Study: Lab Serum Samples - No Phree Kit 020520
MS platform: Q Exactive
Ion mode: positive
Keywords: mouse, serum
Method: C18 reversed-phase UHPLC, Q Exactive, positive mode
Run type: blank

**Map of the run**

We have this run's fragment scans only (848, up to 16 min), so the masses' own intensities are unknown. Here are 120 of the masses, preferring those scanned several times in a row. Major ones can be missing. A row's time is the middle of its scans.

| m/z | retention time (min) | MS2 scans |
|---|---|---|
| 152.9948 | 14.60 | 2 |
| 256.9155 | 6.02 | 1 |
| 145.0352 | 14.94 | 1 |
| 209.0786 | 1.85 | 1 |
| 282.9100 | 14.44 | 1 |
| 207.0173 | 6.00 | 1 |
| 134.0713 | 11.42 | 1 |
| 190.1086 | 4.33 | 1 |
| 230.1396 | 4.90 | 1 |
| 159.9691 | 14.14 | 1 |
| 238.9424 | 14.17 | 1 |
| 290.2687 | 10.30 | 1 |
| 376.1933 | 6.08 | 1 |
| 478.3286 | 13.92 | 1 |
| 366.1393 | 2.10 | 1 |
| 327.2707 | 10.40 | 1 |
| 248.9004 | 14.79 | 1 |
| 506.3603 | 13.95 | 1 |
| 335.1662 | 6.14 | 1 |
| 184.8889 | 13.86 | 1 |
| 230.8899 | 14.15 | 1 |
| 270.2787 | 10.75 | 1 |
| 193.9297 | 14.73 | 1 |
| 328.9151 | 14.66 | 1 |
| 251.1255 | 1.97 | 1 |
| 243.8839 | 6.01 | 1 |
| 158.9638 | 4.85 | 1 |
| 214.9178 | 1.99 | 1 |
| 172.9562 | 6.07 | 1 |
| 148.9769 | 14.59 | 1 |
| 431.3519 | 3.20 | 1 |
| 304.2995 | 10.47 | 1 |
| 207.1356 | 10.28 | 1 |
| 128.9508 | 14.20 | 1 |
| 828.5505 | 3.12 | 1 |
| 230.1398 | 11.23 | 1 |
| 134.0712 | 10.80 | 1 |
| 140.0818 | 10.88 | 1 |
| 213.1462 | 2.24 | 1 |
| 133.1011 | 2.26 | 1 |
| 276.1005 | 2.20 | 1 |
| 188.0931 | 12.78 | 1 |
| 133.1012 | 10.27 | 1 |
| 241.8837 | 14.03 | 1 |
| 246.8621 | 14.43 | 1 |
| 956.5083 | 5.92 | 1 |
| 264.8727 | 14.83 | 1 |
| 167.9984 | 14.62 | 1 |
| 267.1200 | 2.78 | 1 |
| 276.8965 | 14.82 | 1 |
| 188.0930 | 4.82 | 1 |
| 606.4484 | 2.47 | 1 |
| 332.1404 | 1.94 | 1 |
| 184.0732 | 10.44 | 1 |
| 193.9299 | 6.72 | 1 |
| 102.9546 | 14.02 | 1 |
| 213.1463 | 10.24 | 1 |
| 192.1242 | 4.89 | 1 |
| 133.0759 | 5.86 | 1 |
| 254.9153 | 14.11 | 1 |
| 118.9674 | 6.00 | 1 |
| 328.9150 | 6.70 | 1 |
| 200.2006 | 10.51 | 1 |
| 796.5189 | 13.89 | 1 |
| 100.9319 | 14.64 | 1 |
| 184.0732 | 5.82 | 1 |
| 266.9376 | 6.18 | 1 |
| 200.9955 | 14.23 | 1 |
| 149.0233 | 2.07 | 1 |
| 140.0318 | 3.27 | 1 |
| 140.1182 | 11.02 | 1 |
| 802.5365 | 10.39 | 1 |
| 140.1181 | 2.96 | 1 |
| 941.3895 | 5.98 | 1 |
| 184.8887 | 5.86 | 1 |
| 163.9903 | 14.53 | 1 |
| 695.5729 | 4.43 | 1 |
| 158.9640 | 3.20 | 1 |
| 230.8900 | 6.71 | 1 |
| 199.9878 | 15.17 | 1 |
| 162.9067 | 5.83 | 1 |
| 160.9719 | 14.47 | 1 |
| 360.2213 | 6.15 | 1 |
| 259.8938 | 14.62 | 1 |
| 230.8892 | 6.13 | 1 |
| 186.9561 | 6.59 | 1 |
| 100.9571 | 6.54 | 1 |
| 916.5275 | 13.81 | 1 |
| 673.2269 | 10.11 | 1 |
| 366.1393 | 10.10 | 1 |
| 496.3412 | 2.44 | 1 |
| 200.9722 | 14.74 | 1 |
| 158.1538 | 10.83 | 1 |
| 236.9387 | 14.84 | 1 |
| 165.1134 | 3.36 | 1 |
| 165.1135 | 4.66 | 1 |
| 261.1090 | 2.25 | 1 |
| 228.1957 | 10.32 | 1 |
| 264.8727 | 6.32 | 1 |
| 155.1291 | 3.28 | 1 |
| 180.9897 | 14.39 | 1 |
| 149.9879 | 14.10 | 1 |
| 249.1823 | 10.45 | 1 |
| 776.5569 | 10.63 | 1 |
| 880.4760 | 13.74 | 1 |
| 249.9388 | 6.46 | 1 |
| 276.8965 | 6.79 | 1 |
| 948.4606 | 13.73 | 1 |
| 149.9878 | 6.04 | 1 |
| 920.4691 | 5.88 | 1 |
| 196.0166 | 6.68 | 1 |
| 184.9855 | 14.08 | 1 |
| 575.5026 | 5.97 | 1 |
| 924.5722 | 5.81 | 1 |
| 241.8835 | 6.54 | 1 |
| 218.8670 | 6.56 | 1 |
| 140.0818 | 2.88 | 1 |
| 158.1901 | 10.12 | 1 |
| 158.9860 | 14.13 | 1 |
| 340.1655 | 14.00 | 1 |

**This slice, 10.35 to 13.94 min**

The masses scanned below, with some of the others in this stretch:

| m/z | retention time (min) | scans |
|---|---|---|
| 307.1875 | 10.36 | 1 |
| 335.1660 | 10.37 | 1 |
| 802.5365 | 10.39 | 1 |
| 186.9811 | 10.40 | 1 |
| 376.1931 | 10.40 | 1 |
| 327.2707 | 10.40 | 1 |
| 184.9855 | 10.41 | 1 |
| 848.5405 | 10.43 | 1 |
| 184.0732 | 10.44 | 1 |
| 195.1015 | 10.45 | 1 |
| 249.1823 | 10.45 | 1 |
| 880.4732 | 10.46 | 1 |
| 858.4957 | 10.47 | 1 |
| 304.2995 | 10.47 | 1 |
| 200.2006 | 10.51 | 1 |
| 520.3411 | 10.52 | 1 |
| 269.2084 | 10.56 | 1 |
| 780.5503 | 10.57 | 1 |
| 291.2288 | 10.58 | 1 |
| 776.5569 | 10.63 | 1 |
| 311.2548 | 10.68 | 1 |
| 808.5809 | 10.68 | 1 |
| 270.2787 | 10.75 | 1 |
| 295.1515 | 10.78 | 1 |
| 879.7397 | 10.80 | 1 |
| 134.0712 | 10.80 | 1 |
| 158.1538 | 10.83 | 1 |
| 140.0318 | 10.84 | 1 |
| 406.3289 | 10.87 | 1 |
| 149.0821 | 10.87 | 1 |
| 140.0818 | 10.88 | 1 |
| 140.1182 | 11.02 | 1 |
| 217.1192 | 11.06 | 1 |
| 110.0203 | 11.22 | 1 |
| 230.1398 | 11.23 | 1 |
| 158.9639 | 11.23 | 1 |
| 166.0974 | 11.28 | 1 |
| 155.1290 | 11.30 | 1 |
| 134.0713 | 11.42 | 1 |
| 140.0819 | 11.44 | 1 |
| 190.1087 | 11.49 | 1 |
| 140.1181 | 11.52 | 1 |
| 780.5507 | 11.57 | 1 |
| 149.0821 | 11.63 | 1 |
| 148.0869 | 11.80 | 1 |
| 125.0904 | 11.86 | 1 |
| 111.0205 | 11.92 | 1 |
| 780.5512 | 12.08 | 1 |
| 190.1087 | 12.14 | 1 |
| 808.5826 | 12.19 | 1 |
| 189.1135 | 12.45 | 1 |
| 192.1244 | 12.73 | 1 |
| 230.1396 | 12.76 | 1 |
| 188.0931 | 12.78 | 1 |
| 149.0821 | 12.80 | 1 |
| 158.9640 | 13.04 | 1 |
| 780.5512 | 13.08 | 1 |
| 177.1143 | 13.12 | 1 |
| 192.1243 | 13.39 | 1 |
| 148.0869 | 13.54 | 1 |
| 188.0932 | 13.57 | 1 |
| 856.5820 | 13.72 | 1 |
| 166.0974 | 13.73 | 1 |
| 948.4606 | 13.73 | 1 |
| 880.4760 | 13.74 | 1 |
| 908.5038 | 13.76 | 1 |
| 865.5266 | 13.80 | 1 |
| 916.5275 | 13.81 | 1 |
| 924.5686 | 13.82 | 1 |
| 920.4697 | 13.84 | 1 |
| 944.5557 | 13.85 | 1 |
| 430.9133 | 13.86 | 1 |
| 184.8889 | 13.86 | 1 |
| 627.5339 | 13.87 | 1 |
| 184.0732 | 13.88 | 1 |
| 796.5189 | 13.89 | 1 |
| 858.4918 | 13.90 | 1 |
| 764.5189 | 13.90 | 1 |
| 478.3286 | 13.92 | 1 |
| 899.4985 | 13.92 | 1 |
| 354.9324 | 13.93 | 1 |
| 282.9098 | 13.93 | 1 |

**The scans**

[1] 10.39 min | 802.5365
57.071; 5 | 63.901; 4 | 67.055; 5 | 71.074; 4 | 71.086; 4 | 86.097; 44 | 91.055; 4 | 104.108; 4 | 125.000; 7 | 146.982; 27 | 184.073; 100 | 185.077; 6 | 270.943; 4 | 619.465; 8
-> Best ion formula, uncertain: C44H78NNaO8P+. Estimated probability 0.87. Class: Glycerophospholipids.
Annotated peaks: m/z 57.071 C4H9+; m/z 67.055 C5H7+; m/z 71.086 C5H11+; m/z 86.097 C5H12N+; m/z 91.055 C7H7+; m/z 104.108 C5H14NO+; m/z 146.982 C2H5NaO4P+

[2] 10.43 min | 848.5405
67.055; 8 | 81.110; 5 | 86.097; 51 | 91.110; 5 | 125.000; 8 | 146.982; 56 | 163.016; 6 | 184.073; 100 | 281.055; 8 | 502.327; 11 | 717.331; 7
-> Best ion formula, uncertain: C45H80NNaO10P+. This ion alone may not settle the call. Estimated probability 0.65.
Annotated peaks: m/z 67.055 C5H7+; m/z 86.097 C5H12N+; m/z 146.982 C2H5NaO4P+; m/z 502.327 C24H50NNaO6P+

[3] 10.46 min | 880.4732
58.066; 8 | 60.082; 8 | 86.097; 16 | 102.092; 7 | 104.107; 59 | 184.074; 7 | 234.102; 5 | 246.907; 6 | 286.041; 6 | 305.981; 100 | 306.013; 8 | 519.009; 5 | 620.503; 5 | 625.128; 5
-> By mass alone: 104.107 C5H14NO+, 102.092 C5H12NO+.

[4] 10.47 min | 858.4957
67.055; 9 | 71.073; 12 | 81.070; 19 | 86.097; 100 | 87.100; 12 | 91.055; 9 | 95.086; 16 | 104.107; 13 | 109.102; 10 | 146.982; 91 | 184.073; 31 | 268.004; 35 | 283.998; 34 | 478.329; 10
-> By mass alone: 109.102 C8H13+, 104.107 C5H14NO+, 95.086 C7H11+, 86.097 C5H12N+, 81.070 C6H9+, 67.055 C5H7+.

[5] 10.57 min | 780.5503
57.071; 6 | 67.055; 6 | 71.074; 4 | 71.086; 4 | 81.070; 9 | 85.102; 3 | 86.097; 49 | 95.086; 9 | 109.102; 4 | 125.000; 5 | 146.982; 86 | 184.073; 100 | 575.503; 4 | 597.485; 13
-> A weak lead: PC 36:5, C44H78NO8P, [M+H]+. Estimated probability 0.68.
Annotated peaks: m/z 57.071 C4H9+; m/z 67.055 C5H7+; m/z 71.086 C5H11+; m/z 81.070 C6H9+; m/z 86.097 C5H12N+; m/z 95.086 C7H11+; m/z 125.000 C2H6O4P+; m/z 184.073 C5H15NO4P+

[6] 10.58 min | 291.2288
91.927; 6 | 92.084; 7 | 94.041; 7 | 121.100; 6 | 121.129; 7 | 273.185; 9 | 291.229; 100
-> Best ion formula, uncertain: C17H32NaO2+. This ion alone may not settle the call.

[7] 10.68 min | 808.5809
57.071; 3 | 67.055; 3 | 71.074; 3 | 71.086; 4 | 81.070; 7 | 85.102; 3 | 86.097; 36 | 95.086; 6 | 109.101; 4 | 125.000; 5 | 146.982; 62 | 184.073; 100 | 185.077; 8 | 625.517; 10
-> Best ion formula, uncertain: C44H84NNaO8P+. Estimated probability 0.52.
Annotated peaks: m/z 71.086 C5H11+; m/z 81.070 C6H9+; m/z 86.097 C5H12N+; m/z 95.086 C7H11+; m/z 146.982 C2H5NaO4P+

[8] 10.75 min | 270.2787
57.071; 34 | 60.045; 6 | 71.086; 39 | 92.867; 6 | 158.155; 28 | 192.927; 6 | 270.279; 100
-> Likely formula C17H35NO ([M+H]+, ion C17H36NO+). Estimated probability 0.96.
Chance of each structure for C17H35NO [M+H]+: N,N-bis(2-ethylhexyl)formamide, CCCCC(CC)CN(C=O)CC(CC)CCCC 15%; N,N-dioctylformamide, CCCCCCCCN(C=O)CCCCCCCC 6%; N-octylnonanamide, CCCCCCCCNC(=O)CCCCCCCC 4%; not listed 75%
Annotated peaks: m/z 57.071 C4H9+; m/z 60.045 C2H6NO+; m/z 71.086 C5H11+; m/z 158.155 C9H20NO+; m/z 270.279 precursor

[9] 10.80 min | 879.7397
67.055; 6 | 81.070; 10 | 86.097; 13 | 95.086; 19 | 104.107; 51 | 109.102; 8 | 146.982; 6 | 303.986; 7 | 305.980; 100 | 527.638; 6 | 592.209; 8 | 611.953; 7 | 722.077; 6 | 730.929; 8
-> By mass alone: 104.107 C5H14NO+, 95.086 C7H11+, 86.097 C5H12N+, 81.070 C6H9+.

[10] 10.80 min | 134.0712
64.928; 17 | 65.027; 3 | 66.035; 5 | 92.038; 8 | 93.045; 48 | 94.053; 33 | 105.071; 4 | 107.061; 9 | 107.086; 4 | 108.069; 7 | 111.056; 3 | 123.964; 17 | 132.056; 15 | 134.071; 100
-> Composition C7H8N3+; not identified further. Estimated probability 1.00.
Annotated peaks: m/z 66.035 C4H4N+ (C3H4N2 lost); m/z 92.038 C5H4N2+•; m/z 93.045 C5H5N2+ (C2H3N lost); m/z 94.053 C5H6N2+•; m/z 107.061 C6H7N2+ (HCN lost); m/z 108.069 C6H8N2+•; m/z 134.071 precursor

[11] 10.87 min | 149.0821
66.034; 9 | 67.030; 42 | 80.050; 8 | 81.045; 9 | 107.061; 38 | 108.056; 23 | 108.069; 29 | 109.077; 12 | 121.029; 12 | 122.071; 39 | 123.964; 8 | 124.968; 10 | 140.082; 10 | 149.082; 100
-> Composition C7H9N4+; not identified further. Estimated probability 1.00.
Annotated peaks: m/z 66.034 C4H4N+ (C3H5N3 lost); m/z 67.030 C3H3N2+ (C4H6N2 lost); m/z 80.050 C5H6N+ (C2H3N3 lost); m/z 81.045 C4H5N2+ (C3H4N2 lost); m/z 107.061 C6H7N2+ (CH2N2 lost); m/z 108.056 C5H6N3+ (C2H3N lost); m/z 108.069 C6H8N2+•; m/z 109.077 C6H9N2+ (CN2 lost); m/z 122.071 C6H8N3+ (HCN lost); m/z 149.082 precursor

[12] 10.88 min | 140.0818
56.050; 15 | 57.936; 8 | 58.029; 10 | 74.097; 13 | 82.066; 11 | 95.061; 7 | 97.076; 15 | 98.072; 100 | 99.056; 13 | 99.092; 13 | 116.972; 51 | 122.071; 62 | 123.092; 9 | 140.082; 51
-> Likely formula C6H9N3O ([M+H]+, ion C6H10N3O+). Estimated probability 0.98. Class: Organonitrogen compounds.
Annotated peaks: m/z 56.050 C3H6N+ (C3H4N2O lost); m/z 58.029 C2H4NO+ (C4H6N2 lost); m/z 82.066 C5H8N+ (CH2N2O lost); m/z 95.061 C5H7N2+ (CH3NO lost); m/z 97.076 C5H9N2+ (HNCO lost); m/z 98.072 C4H8N3+ (C2H2O lost); m/z 99.056 C4H7N2O+ (C2H3N lost); m/z 122.071 C6H8N3+ (H2O lost); m/z 140.082 precursor

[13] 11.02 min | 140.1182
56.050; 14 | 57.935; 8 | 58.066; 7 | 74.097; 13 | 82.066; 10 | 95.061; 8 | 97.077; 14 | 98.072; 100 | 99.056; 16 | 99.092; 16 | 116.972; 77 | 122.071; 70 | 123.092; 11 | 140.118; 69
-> Composition C7H14N3+; not identified further. Estimated probability 1.00.
Annotated peaks: m/z 56.050 C3H6N+ (C4H8N2 lost); m/z 58.066 C3H8N+ (C4H6N2 lost); m/z 74.097 C4H12N+ (C3H2N2 lost); m/z 82.066 C5H8N+ (C2H6N2 lost); m/z 95.061 C5H7N2+ (C2H7N lost); m/z 97.077 C5H9N2+ (C2H5N lost); m/z 98.072 C4H8N3+ (C3H6 lost); m/z 99.092 C5H11N2+ (C2H3N lost); m/z 123.092 C7H11N2+ (NH3 lost); m/z 140.118 precursor

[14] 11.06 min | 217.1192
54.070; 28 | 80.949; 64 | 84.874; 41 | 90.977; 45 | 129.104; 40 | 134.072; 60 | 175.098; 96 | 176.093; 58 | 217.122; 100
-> Best ion formula, uncertain: C10H13N6+. This spectrum alone may not be enough to confirm it.

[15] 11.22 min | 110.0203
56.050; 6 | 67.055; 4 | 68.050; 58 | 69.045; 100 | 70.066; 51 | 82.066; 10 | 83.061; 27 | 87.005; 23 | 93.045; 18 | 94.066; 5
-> Unassigned.

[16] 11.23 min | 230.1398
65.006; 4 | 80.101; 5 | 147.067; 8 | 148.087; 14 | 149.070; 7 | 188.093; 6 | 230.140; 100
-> Composition C12H16N5+; not identified further. This ion alone may not settle the call. Estimated probability 0.93.
Annotated peaks: m/z 147.067 C7H7N4+ (C5H9N lost); m/z 148.087 C8H10N3+ (C4H6N2 lost); m/z 149.070 C6H7N5+•; m/z 188.093 C9H10N5+ (C3H6 lost); m/z 230.140 precursor

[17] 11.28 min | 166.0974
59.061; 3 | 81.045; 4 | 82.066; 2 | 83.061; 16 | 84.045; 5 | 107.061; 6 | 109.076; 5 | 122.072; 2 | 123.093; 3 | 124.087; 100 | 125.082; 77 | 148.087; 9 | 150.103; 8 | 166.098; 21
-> Likely formula C8H11N3O ([M+H]+, ion C8H12N3O+). Estimated probability 0.89.
Chance of each structure for C8H11N3O [M+H]+: N-(2,5-dimethylpyrimidin-4-yl)acetamide, CC(=O)Nc1nc(C)ncc1C (in silico) 9%; CC(=O)Nc1cnc(C)nc1C (in silico) 4%; CC(=O)Nc1nc(C)cnc1C (in silico) 4%; not listed 83%
Annotated peaks: m/z 83.061 C4H7N2+ (C4H5NO lost); m/z 84.045 C4H6NO+ (C4H6N2 lost); m/z 107.061 C6H7N2+ (C2H5NO lost); m/z 109.076 C6H9N2+ (C2H3NO lost); m/z 124.087 C6H10N3+ (C2H2O lost); m/z 148.087 C8H10N3+ (H2O lost); m/z 166.098 precursor

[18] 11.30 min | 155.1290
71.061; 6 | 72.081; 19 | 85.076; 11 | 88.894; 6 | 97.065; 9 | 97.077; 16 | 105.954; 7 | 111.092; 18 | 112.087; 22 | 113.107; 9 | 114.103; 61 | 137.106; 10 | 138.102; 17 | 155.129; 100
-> Composition C7H15N4+; not identified further. Estimated probability 1.00.
Annotated peaks: m/z 71.061 C3H7N2+ (C4H8N2 lost); m/z 72.081 C4H10N+ (C3H5N3 lost); m/z 85.076 C4H9N2+ (C3H6N2 lost); m/z 97.077 C5H9N2+ (C2H6N2 lost); m/z 111.092 C6H11N2+ (CH4N2 lost); m/z 112.087 C5H10N3+ (C2H5N lost); m/z 113.107 C6H13N2+ (CH2N2 lost); m/z 114.103 C5H12N3+ (C2H3N lost); m/z 138.102 C7H12N3+ (NH3 lost); m/z 155.129 precursor

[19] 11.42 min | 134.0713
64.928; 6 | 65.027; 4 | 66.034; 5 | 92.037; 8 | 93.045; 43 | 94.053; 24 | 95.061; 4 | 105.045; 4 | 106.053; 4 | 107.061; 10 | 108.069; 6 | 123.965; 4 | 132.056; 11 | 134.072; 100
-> Composition C7H8N3+; not identified further. Estimated probability 1.00.
Annotated peaks: m/z 65.027 C4H3N+•; m/z 66.034 C4H4N+ (C3H4N2 lost); m/z 92.037 C5H4N2+•; m/z 93.045 C5H5N2+ (C2H3N lost); m/z 94.053 C5H6N2+•; m/z 95.061 C5H7N2+ (C2HN lost); m/z 105.045 C6H5N2+ (CH3N lost); m/z 107.061 C6H7N2+ (HCN lost); m/z 108.069 C6H8N2+•; m/z 134.072 precursor

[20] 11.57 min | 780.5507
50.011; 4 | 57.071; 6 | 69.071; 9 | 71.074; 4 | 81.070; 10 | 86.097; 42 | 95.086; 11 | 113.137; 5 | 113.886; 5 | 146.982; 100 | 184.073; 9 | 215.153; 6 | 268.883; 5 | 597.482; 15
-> Likely formula C42H80NO8P ([M+Na]+, ion C42H80NNaO8P+). Estimated probability 0.85. Class: Glycerophospholipids.
Annotated peaks: m/z 57.071 C4H9+; m/z 69.071 C5H9+; m/z 81.070 C6H9+; m/z 86.097 C5H12N+; m/z 95.086 C7H11+; m/z 146.982 C2H5NaO4P+

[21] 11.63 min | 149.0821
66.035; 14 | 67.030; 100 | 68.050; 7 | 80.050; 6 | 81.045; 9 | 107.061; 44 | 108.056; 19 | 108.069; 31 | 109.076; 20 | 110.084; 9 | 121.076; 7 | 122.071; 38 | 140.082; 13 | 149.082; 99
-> Likely formula C7H8N4 ([M+H]+, ion C7H9N4+). Estimated probability 0.78.
Chance of each structure for C7H8N4 [M+H]+: (4,6-Dimethylpyrimidin-2-yl)cyanamide, Cc1cc(C)nc(NC#N)n1 9%; (2,6-dimethylpyrimidin-4-yl)cyanamide, Cc1cc(NC#N)nc(C)n1 9%; 5,7-dimethyl-[1,2,4]triazolo[1,5-a]pyrimidine, Cc1cc(C)n2ncnc2n1 6%; not listed 76%
Annotated peaks: m/z 66.035 C4H4N+ (C3H5N3 lost); m/z 67.030 C3H3N2+ (C4H6N2 lost); m/z 68.050 C4H6N+ (C3H3N3 lost); m/z 80.050 C5H6N+ (C2H3N3 lost); m/z 81.045 C4H5N2+ (C3H4N2 lost); m/z 107.061 C6H7N2+ (CH2N2 lost); m/z 108.056 C5H6N3+ (C2H3N lost); m/z 108.069 C6H8N2+•; m/z 109.076 C6H9N2+ (CN2 lost); m/z 122.071 C6H8N3+ (HCN lost); m/z 149.082 precursor

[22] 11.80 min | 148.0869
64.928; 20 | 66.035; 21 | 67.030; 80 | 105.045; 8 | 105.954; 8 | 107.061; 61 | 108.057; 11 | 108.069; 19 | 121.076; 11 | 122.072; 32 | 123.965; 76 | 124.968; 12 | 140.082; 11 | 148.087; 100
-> Composition C8H10N3+; not identified further. Estimated probability 0.93.
Annotated peaks: m/z 66.035 C4H4N+ (C4H6N2 lost); m/z 67.030 C3H3N2+ (C5H7N lost); m/z 105.045 C6H5N2+ (C2H5N lost); m/z 107.061 C6H7N2+ (C2H3N lost); m/z 108.057 C5H6N3+ (C3H4 lost); m/z 108.069 C6H8N2+•; m/z 121.076 C7H9N2+ (HCN lost); m/z 122.072 C6H8N3+ (C2H2 lost); m/z 148.087 precursor

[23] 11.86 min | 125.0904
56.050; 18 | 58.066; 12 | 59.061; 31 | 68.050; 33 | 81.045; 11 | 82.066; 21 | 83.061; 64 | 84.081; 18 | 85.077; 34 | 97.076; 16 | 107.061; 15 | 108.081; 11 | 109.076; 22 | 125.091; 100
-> No annotation.

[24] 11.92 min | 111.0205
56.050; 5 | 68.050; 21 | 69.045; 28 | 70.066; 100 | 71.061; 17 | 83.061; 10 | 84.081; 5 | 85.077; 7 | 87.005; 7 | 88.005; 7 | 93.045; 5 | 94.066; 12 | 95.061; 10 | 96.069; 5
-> No confident match or formula.

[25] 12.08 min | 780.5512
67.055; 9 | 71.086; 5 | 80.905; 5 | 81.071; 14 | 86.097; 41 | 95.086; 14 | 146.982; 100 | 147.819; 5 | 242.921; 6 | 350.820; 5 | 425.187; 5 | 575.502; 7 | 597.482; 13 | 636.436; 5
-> Likely formula C42H80NO8P ([M+Na]+, ion C42H80NNaO8P+). Estimated probability 0.75. Class: Glycerophospholipids.
Annotated peaks: m/z 67.055 C5H7+; m/z 71.086 C5H11+; m/z 81.071 C6H9+; m/z 86.097 C5H12N+; m/z 95.086 C7H11+; m/z 146.982 C2H5NaO4P+; m/z 575.502 C35H68NaO4+

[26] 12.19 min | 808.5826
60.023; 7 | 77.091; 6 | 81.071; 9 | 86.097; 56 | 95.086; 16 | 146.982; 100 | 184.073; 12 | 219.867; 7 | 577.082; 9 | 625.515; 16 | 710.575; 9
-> Likely formula C44H84NO8P ([M+Na]+, ion C44H84NNaO8P+). Estimated probability 0.83. Class: Glycerophospholipids.
Annotated peaks: m/z 81.071 C6H9+; m/z 86.097 C5H12N+; m/z 95.086 C7H11+; m/z 146.982 C2H5NaO4P+

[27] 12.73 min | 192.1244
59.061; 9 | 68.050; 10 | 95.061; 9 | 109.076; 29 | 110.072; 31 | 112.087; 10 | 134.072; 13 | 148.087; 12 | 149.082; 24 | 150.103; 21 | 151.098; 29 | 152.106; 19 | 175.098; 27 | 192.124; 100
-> Composition C9H14N5+; not identified further. Estimated probability 1.00.
Annotated peaks: m/z 59.061 C2H7N2+; m/z 68.050 C4H6N+; m/z 95.061 C5H7N2+ (C4H7N3 lost); m/z 109.076 C6H9N2+ (C3H5N3 lost); m/z 110.072 C5H8N3+ (C4H6N2 lost); m/z 112.087 C5H10N3+ (C4H4N2 lost); m/z 134.072 C7H8N3+ (C2H6N2 lost); m/z 148.087 C8H10N3+ (CH4N2 lost); m/z 149.082 C7H9N4+ (C2H5N lost); m/z 150.103 C8H12N3+ (CH2N2 lost); m/z 151.098 C7H11N4+ (C2H3N lost); m/z 152.106 C7H12N4+•; m/z 175.098 C9H11N4+ (NH3 lost); m/z 192.124 precursor

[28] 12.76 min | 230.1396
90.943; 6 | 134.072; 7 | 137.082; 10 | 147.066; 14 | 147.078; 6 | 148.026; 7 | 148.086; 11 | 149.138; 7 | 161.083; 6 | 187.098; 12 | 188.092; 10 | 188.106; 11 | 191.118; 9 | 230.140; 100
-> Best ion formula, uncertain: C12H16N5+. This spectrum alone may not be enough to confirm it. Estimated probability 0.59.
Annotated peaks: m/z 134.072 C7H8N3+ (C5H8N2 lost); m/z 137.082 C6H9N4+ (C6H7N lost); m/z 147.066 C7H7N4+ (C5H9N lost); m/z 148.086 C8H10N3+ (C4H6N2 lost); m/z 161.083 C8H9N4+ (C4H7N lost); m/z 187.098 C10H11N4+ (C2H5N lost); m/z 188.106 C10H12N4+•; m/z 191.118 C9H13N5+•; m/z 230.140 precursor

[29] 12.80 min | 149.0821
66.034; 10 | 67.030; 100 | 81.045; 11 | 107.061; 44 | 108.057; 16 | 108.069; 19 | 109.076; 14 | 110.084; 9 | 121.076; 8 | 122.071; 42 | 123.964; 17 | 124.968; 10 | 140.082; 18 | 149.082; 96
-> Likely formula C7H8N4 ([M+H]+, ion C7H9N4+). Estimated probability 0.77.
Chance of each structure for C7H8N4 [M+H]+: (4,6-Dimethylpyrimidin-2-yl)cyanamide, Cc1cc(C)nc(NC#N)n1 9%; (2,6-dimethylpyrimidin-4-yl)cyanamide, Cc1cc(NC#N)nc(C)n1 9%; 5,7-dimethyl-[1,2,4]triazolo[1,5-a]pyrimidine, Cc1cc(C)n2ncnc2n1 6%; not listed 76%
Annotated peaks: m/z 66.034 C4H4N+ (C3H5N3 lost); m/z 67.030 C3H3N2+ (C4H6N2 lost); m/z 81.045 C4H5N2+ (C3H4N2 lost); m/z 107.061 C6H7N2+ (CH2N2 lost); m/z 108.057 C5H6N3+ (C2H3N lost); m/z 108.069 C6H8N2+•; m/z 109.076 C6H9N2+ (CN2 lost); m/z 122.071 C6H8N3+ (HCN lost); m/z 149.082 precursor

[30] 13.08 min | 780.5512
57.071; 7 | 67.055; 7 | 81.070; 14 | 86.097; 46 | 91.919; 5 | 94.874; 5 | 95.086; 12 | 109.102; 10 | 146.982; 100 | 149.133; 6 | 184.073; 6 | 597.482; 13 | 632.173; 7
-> Likely formula C42H80NO8P ([M+Na]+, ion C42H80NNaO8P+). Estimated probability 0.85. Class: Glycerophospholipids.
Annotated peaks: m/z 57.071 C4H9+; m/z 67.055 C5H7+; m/z 81.070 C6H9+; m/z 86.097 C5H12N+; m/z 95.086 C7H11+; m/z 109.102 C8H13+; m/z 146.982 C2H5NaO4P+; m/z 149.133 C11H17+

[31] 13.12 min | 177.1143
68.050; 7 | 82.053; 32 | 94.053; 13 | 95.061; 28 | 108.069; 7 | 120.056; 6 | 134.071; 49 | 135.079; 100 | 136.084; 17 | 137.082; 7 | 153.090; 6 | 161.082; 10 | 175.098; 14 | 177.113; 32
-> By mass alone: 161.082 C8H9N4+, 137.082 C6H9N4+, 134.071 C7H8N3+, 120.056 C6H6N3+, 95.061 C5H7N2+.

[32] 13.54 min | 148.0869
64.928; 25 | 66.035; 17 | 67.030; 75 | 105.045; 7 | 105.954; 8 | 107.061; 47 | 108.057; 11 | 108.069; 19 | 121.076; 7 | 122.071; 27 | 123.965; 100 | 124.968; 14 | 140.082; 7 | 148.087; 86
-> Composition C8H10N3+; not identified further. Estimated probability 0.93.
Annotated peaks: m/z 66.035 C4H4N+ (C4H6N2 lost); m/z 67.030 C3H3N2+ (C5H7N lost); m/z 105.045 C6H5N2+ (C2H5N lost); m/z 107.061 C6H7N2+ (C2H3N lost); m/z 108.057 C5H6N3+ (C3H4 lost); m/z 108.069 C6H8N2+•; m/z 121.076 C7H9N2+ (HCN lost); m/z 122.071 C6H8N3+ (C2H2 lost); m/z 148.087 precursor

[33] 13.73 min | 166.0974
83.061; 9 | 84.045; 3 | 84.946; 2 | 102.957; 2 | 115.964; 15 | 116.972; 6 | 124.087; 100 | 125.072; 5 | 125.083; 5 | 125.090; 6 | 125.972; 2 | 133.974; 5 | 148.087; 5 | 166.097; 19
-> Likely formula C8H11N3O ([M+H]+, ion C8H12N3O+). Estimated probability 0.93.
Annotated peaks: m/z 83.061 C4H7N2+ (C4H5NO lost); m/z 124.087 C6H10N3+ (C2H2O lost); m/z 125.072 C6H9N2O+ (C2H3N lost); m/z 148.087 C8H10N3+ (H2O lost); m/z 166.097 precursor

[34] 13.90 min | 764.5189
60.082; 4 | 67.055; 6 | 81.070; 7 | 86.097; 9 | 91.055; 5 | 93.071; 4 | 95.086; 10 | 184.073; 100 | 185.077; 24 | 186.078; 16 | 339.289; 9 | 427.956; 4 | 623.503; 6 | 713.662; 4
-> Composition C43H75NO8P+; not identified further. Estimated probability 0.95. Class: Glycerophospholipids.
Annotated peaks: m/z 67.055 C5H7+; m/z 81.070 C6H9+; m/z 86.097 C5H12N+; m/z 91.055 C7H7+; m/z 95.086 C7H11+; m/z 184.073 C5H15NO4P+

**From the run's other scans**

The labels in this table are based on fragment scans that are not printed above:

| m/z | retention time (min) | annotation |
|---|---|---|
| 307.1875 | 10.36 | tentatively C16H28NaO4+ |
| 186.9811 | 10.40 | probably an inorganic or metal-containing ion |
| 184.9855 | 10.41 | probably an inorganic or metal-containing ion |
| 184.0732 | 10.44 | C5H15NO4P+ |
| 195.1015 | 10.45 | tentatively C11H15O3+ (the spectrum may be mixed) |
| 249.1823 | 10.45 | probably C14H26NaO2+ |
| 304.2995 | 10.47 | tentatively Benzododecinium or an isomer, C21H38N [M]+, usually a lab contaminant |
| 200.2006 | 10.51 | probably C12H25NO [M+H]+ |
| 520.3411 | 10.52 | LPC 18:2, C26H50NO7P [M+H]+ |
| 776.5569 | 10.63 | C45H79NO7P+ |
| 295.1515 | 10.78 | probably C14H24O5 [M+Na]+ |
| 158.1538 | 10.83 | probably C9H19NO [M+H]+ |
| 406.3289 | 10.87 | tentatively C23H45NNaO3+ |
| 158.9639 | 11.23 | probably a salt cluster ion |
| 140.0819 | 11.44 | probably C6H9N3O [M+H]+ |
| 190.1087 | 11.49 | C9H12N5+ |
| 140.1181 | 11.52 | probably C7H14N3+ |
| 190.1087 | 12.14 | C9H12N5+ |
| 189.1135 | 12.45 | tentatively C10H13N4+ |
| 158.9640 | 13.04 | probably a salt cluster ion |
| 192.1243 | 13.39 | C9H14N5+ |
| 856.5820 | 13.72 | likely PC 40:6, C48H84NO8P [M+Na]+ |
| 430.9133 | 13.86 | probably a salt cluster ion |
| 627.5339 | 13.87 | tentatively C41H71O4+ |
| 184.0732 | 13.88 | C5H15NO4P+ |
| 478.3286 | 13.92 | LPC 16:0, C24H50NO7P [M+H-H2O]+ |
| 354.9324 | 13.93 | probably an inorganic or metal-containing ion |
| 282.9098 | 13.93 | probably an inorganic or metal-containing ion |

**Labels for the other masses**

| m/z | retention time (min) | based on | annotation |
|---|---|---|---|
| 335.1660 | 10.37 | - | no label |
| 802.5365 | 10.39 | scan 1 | tentatively C44H78NNaO8P+ |
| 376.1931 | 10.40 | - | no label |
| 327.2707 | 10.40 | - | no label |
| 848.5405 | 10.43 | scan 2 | tentatively C45H80NNaO10P+ |
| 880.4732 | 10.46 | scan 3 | no label |
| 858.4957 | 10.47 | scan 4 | no label |
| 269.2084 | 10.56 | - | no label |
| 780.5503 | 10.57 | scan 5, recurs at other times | tentatively PC 36:5, C44H78NO8P [M+H]+ (perhaps background, or a peak's tail) |
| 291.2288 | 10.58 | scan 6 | tentatively C17H32NaO2+ |
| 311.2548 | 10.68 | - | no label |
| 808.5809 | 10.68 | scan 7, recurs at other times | tentatively C44H84NNaO8P+ (perhaps background, or a peak's tail) |
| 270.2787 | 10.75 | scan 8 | probably C17H35NO [M+H]+ |
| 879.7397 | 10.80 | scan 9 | no label |
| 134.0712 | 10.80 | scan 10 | C7H8N3+ |
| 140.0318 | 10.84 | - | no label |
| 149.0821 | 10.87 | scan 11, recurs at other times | C7H9N4+ (perhaps background, or a peak's tail) |
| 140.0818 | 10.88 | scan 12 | probably C6H9N3O [M+H]+ |
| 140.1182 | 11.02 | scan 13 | C7H14N3+ |
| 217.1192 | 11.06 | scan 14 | tentatively C10H13N6+ |
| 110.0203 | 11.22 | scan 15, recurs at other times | no label (perhaps background, or a peak's tail) |
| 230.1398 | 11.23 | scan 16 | probably C12H16N5+ |
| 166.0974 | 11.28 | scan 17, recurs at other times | probably C8H11N3O [M+H]+ (perhaps background, or a peak's tail) |
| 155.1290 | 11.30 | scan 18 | C7H15N4+ |
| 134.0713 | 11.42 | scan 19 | C7H8N3+ |
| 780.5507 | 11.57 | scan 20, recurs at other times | probably C42H80NO8P [M+Na]+ (perhaps background, or a peak's tail) |
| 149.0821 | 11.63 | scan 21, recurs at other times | probably C7H8N4 [M+H]+ (perhaps background, or a peak's tail) |
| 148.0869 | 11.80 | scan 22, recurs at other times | C8H10N3+ (perhaps background, or a peak's tail) |
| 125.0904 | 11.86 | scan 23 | no label |
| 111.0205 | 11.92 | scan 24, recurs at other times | no label (perhaps background, or a peak's tail) |
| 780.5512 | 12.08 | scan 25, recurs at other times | probably C42H80NO8P [M+Na]+ (perhaps background, or a peak's tail) |
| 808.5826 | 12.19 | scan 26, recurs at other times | probably C44H84NO8P [M+Na]+ (perhaps background, or a peak's tail) |
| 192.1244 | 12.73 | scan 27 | C9H14N5+ |
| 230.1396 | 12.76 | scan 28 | tentatively C12H16N5+ |
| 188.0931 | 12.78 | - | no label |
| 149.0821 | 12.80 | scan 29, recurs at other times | probably C7H8N4 [M+H]+ (perhaps background, or a peak's tail) |
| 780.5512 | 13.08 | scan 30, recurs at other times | probably C42H80NO8P [M+Na]+ (perhaps background, or a peak's tail) |
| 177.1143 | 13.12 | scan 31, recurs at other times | no label (perhaps background, or a peak's tail) |
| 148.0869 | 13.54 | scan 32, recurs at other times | C8H10N3+ (perhaps background, or a peak's tail) |
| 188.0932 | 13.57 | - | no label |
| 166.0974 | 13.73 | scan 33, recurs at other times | probably C8H11N3O [M+H]+ (perhaps background, or a peak's tail) |
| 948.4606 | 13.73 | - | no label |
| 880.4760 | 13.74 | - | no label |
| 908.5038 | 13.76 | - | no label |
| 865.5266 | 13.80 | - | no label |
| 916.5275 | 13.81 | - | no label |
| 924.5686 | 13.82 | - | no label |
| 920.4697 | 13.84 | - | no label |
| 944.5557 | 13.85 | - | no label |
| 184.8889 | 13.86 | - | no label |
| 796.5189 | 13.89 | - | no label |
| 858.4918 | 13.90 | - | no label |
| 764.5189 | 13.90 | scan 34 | C43H75NO8P+ |
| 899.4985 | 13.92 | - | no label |